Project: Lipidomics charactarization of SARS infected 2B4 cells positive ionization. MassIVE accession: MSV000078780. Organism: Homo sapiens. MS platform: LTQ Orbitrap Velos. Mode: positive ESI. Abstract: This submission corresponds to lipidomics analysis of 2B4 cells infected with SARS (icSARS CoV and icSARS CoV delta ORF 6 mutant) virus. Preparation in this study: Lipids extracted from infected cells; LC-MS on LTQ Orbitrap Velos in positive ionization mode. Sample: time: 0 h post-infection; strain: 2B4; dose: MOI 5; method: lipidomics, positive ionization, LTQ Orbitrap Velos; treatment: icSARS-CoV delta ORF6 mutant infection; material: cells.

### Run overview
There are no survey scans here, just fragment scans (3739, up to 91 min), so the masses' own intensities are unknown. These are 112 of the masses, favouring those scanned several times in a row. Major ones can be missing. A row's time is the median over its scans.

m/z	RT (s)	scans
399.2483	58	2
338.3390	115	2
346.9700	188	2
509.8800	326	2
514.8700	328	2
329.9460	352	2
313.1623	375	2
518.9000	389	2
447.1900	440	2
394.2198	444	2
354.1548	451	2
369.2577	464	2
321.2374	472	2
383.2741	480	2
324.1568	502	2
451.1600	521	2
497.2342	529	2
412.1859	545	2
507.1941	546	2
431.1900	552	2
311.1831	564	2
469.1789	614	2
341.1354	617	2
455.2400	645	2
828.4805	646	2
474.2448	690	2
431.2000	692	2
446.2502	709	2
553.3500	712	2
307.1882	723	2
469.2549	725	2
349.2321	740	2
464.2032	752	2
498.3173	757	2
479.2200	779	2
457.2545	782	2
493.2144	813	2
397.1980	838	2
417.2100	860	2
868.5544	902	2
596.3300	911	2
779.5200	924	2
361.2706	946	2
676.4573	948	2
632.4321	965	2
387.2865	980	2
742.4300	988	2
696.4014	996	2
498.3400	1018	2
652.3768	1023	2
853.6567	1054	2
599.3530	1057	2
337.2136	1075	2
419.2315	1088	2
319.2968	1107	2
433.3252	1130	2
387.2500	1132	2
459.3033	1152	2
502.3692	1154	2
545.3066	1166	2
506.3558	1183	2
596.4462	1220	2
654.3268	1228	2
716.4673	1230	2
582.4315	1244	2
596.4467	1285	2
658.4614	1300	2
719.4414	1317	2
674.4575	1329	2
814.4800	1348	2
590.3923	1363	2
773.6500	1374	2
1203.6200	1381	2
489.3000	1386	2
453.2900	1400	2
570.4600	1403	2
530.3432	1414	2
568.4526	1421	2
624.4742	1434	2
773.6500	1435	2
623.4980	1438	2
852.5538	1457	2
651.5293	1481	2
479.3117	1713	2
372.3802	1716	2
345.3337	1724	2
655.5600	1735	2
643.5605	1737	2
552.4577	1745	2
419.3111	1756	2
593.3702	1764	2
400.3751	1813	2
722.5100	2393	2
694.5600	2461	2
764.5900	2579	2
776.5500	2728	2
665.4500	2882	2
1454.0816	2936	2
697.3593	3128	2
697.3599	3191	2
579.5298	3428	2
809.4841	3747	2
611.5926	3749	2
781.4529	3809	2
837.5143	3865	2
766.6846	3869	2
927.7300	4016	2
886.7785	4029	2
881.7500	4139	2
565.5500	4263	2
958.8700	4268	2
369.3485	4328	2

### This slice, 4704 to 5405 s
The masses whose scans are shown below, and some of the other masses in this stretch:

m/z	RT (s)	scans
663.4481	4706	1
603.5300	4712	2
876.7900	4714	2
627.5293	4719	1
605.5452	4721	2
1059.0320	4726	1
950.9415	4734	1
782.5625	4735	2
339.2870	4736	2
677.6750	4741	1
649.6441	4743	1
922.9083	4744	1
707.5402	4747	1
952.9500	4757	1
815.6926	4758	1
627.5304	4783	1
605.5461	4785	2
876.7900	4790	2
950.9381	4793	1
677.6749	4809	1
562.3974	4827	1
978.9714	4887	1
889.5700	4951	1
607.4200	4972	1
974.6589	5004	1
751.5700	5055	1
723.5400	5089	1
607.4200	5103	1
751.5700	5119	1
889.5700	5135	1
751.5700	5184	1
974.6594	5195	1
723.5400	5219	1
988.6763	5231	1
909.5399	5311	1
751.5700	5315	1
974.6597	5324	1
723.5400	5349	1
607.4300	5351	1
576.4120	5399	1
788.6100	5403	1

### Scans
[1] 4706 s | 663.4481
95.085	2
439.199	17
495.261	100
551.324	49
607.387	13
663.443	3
Neutral formula C42H63O4P ([M+H]+); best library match Tris(2,4-di-tert-butylphenyl)phosphate, SMILES c1cc(C(C)(C)C)cc(C(C)(C)C)c1OP(=O)(Oc1ccc(C(C)(C)C)cc1C(C)(C)C)Oc1ccc(C(C)(C)C)cc1C(C)(C)C.
Peak formulas, by exact mass: 439.199 C26H32O4P+ | 495.261 C30H40O4P+ | 551.324 C34H48O4P+ | 607.387 C38H56O4P+ | 663.443 C42H64O4P+ precursor

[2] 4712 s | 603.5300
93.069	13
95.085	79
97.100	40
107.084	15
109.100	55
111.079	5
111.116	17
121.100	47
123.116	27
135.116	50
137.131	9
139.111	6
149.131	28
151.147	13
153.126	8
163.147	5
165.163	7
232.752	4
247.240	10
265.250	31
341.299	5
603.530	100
Composition C39H71O4+; not identified further. (p = 1.00).
Peak formulas, by exact mass: 93.069 C7H9+ | 95.085 C7H11+ | 97.100 C7H13+ | 107.084 C8H11+ | 109.100 C8H13+ | 111.079 C7H11O+ | 111.116 C8H15+ | 121.100 C9H13+ | 123.116 C9H15+ | 135.116 C10H15+ | 137.131 C10H17+ | 139.111 C9H15O+ | 149.131 C11H17+ | 151.147 C11H19+ | 153.126 C10H17O+ | 163.147 C12H19+ | 165.163 C12H21+ | 247.240 C18H31+ | 265.250 C18H33O+ | 603.530 C39H71O4+ precursor

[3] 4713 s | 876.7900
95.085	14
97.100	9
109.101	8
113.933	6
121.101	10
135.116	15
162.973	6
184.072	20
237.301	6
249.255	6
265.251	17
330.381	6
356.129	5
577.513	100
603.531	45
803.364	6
Level 3: TG 52:2 | C55H102O6 | [M+NH4]+. Sum composition; the individual chains are not resolved.
Peak formulas, by exact mass: 95.085 C7H11+ | 97.100 C7H13+ | 109.101 C8H13+ | 121.101 C9H13+ | 135.116 C10H15+ | 265.251 C18H33O+ | 577.513 C37H69O4+ | 603.531 C39H71O4+

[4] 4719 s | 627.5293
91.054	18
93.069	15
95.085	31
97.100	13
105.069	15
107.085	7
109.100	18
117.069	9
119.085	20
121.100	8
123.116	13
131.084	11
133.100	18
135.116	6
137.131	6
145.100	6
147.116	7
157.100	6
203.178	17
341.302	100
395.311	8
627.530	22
Likely formula C41H72O5 ([M+H-H2O]+, ion C41H71O4+). (p = 0.95). Likely class: Glycerolipids.
Peak formulas, by exact mass: 91.054 C7H7+ | 93.069 C7H9+ | 95.085 C7H11+ | 97.100 C7H13+ | 105.069 C8H9+ | 107.085 C8H11+ | 109.100 C8H13+ | 117.069 C9H9+ | 119.085 C9H11+ | 121.100 C9H13+ | 123.116 C9H15+ | 131.084 C10H11+ | 133.100 C10H13+ | 135.116 C10H15+ | 137.131 C10H17+ | 145.100 C11H13+ | 147.116 C11H15+ | 157.100 C12H13+ | 203.178 C15H23+ | 341.302 C21H41O3+ | 627.530 C41H71O4+ precursor

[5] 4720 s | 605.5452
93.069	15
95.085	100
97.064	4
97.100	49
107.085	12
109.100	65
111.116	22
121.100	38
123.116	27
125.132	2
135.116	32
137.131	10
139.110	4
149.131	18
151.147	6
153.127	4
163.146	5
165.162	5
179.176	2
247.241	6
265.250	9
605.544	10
Likely formula C39H74O5 ([M+H-H2O]+, ion C39H73O4+). (p = 0.94).
Peak formulas, by exact mass: 93.069 C7H9+ | 95.085 C7H11+ | 97.100 C7H13+ | 107.085 C8H11+ | 109.100 C8H13+ | 111.116 C8H15+ | 121.100 C9H13+ | 123.116 C9H15+ | 135.116 C10H15+ | 137.131 C10H17+ | 149.131 C11H17+ | 151.147 C11H19+ | 163.146 C12H19+ | 165.162 C12H21+ | 247.241 C18H31+ | 265.250 C18H33O+ | 605.544 C39H73O4+ precursor

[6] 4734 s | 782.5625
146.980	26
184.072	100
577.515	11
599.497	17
Composition C42H82NNaO8P+; not identified further. (p = 0.97). Likely class: Glycerophospholipids.
Peak formulas, by exact mass: 146.980 C2H5NaO4P+ | 577.515 C37H69O4+

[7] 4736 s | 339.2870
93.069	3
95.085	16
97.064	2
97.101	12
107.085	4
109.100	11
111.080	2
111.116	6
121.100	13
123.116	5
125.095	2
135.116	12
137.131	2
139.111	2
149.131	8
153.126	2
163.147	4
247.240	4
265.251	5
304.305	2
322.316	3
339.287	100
Composition C21H39O3+; not identified further. (p = 1.00).
Peak formulas, by exact mass: 93.069 C7H9+ | 95.085 C7H11+ | 97.064 C6H9O+ | 97.101 C7H13+ | 107.085 C8H11+ | 109.100 C8H13+ | 111.080 C7H11O+ | 111.116 C8H15+ | 121.100 C9H13+ | 123.116 C9H15+ | 125.095 C8H13O+ | 135.116 C10H15+ | 137.131 C10H17+ | 139.111 C9H15O+ | 149.131 C11H17+ | 153.126 C10H17O+ | 163.147 C12H19+ | 247.240 C18H31+ | 265.251 C18H33O+ | 339.287 C21H39O3+ precursor

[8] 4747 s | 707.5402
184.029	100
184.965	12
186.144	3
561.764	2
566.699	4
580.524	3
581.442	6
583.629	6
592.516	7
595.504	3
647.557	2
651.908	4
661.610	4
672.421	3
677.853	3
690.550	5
Best ion formula, uncertain: C42H75O8+. (p = 0.53)

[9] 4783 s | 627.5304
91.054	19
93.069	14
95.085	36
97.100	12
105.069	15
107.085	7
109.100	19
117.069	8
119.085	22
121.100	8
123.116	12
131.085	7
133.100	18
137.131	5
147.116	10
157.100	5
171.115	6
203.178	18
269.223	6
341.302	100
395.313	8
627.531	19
Likely formula C41H72O5 ([M+H-H2O]+, ion C41H71O4+). (p = 0.95).
Peak formulas, by exact mass: 91.054 C7H7+ | 93.069 C7H9+ | 95.085 C7H11+ | 97.100 C7H13+ | 105.069 C8H9+ | 107.085 C8H11+ | 109.100 C8H13+ | 117.069 C9H9+ | 119.085 C9H11+ | 121.100 C9H13+ | 123.116 C9H15+ | 131.085 C10H11+ | 133.100 C10H13+ | 137.131 C10H17+ | 147.116 C11H15+ | 157.100 C12H13+ | 171.115 C13H15+ | 203.178 C15H23+ | 341.302 C21H41O3+ | 395.313 C24H43O4+ | 627.531 C41H71O4+ precursor

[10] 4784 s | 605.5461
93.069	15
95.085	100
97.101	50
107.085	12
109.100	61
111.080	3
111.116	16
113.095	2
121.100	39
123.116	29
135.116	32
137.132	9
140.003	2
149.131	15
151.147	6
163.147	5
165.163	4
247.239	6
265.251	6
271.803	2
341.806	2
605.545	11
Composition C39H73O4+; not identified further. (p = 1.00). Likely class: Glycerolipids.
Peak formulas, by exact mass: 93.069 C7H9+ | 95.085 C7H11+ | 97.101 C7H13+ | 107.085 C8H11+ | 109.100 C8H13+ | 111.116 C8H15+ | 121.100 C9H13+ | 123.116 C9H15+ | 135.116 C10H15+ | 137.132 C10H17+ | 149.131 C11H17+ | 151.147 C11H19+ | 163.147 C12H19+ | 265.251 C18H33O+ | 605.545 C39H73O4+ precursor

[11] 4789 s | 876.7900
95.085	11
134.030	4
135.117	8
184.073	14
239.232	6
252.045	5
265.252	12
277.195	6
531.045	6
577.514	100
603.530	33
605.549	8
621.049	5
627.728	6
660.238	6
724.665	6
Lipid: TG 52:2 (C55H102O6, [M+NH4]+).
Peak formulas, by exact mass: 95.085 C7H11+ | 135.117 C10H15+ | 577.514 C37H69O4+ | 603.530 C39H71O4+

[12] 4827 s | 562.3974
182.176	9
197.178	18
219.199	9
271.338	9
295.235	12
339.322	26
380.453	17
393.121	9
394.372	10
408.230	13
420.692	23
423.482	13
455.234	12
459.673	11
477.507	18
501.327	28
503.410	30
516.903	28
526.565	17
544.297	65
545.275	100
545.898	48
No annotation.

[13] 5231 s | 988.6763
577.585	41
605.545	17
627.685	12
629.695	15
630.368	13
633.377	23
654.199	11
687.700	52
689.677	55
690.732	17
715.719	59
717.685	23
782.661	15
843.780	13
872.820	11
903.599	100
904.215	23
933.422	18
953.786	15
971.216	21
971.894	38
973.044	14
Best ion formula, uncertain: C53H99NO13P+.

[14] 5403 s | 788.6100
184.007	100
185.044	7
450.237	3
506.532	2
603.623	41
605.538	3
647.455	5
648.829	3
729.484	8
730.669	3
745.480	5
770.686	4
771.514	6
Best ion formula, uncertain: C44H87NO8P+.

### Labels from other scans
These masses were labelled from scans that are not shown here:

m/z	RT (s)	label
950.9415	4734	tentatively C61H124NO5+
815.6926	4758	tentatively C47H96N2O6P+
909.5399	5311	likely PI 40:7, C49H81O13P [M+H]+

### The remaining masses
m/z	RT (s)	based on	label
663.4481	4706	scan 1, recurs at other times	putatively Tris(2,4-di-tert-butylphenyl)phosphate, C42H63O4P [M+H]+, usually a lab contaminant (perhaps background, or a peak's tail)
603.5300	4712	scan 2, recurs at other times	C39H71O4+ (perhaps background, or a peak's tail)
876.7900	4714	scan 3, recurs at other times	TG 52:2, C55H102O6 [M+NH4]+ (perhaps background, or a peak's tail)
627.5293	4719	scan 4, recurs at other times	probably C41H72O5 [M+H-H2O]+ (perhaps background, or a peak's tail)
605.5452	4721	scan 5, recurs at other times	probably C39H74O5 [M+H-H2O]+ (perhaps background, or a peak's tail)
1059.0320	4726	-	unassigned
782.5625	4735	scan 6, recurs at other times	C42H82NNaO8P+ (perhaps background, or a peak's tail)
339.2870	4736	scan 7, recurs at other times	C21H39O3+ (perhaps background, or a peak's tail)
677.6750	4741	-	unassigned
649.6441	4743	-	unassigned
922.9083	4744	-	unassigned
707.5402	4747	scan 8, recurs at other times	tentatively C42H75O8+ (perhaps background, or a peak's tail)
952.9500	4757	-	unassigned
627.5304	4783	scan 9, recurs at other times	probably C41H72O5 [M+H-H2O]+ (perhaps background, or a peak's tail)
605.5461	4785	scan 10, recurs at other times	C39H73O4+ (perhaps background, or a peak's tail)
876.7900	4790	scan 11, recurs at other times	TG 52:2, C55H102O6 [M+NH4]+ (perhaps background, or a peak's tail)
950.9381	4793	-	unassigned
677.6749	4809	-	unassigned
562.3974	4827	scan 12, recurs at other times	unassigned (perhaps background, or a peak's tail)
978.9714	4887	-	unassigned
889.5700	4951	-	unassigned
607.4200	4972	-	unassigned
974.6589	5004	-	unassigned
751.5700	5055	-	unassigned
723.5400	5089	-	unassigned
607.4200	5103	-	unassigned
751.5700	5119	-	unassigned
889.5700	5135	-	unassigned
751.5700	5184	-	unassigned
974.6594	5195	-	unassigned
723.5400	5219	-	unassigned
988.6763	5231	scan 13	tentatively C53H99NO13P+
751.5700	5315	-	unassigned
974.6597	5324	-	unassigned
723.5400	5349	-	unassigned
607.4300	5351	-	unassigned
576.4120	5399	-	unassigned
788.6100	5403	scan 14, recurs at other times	tentatively C44H87NO8P+ (perhaps background, or a peak's tail)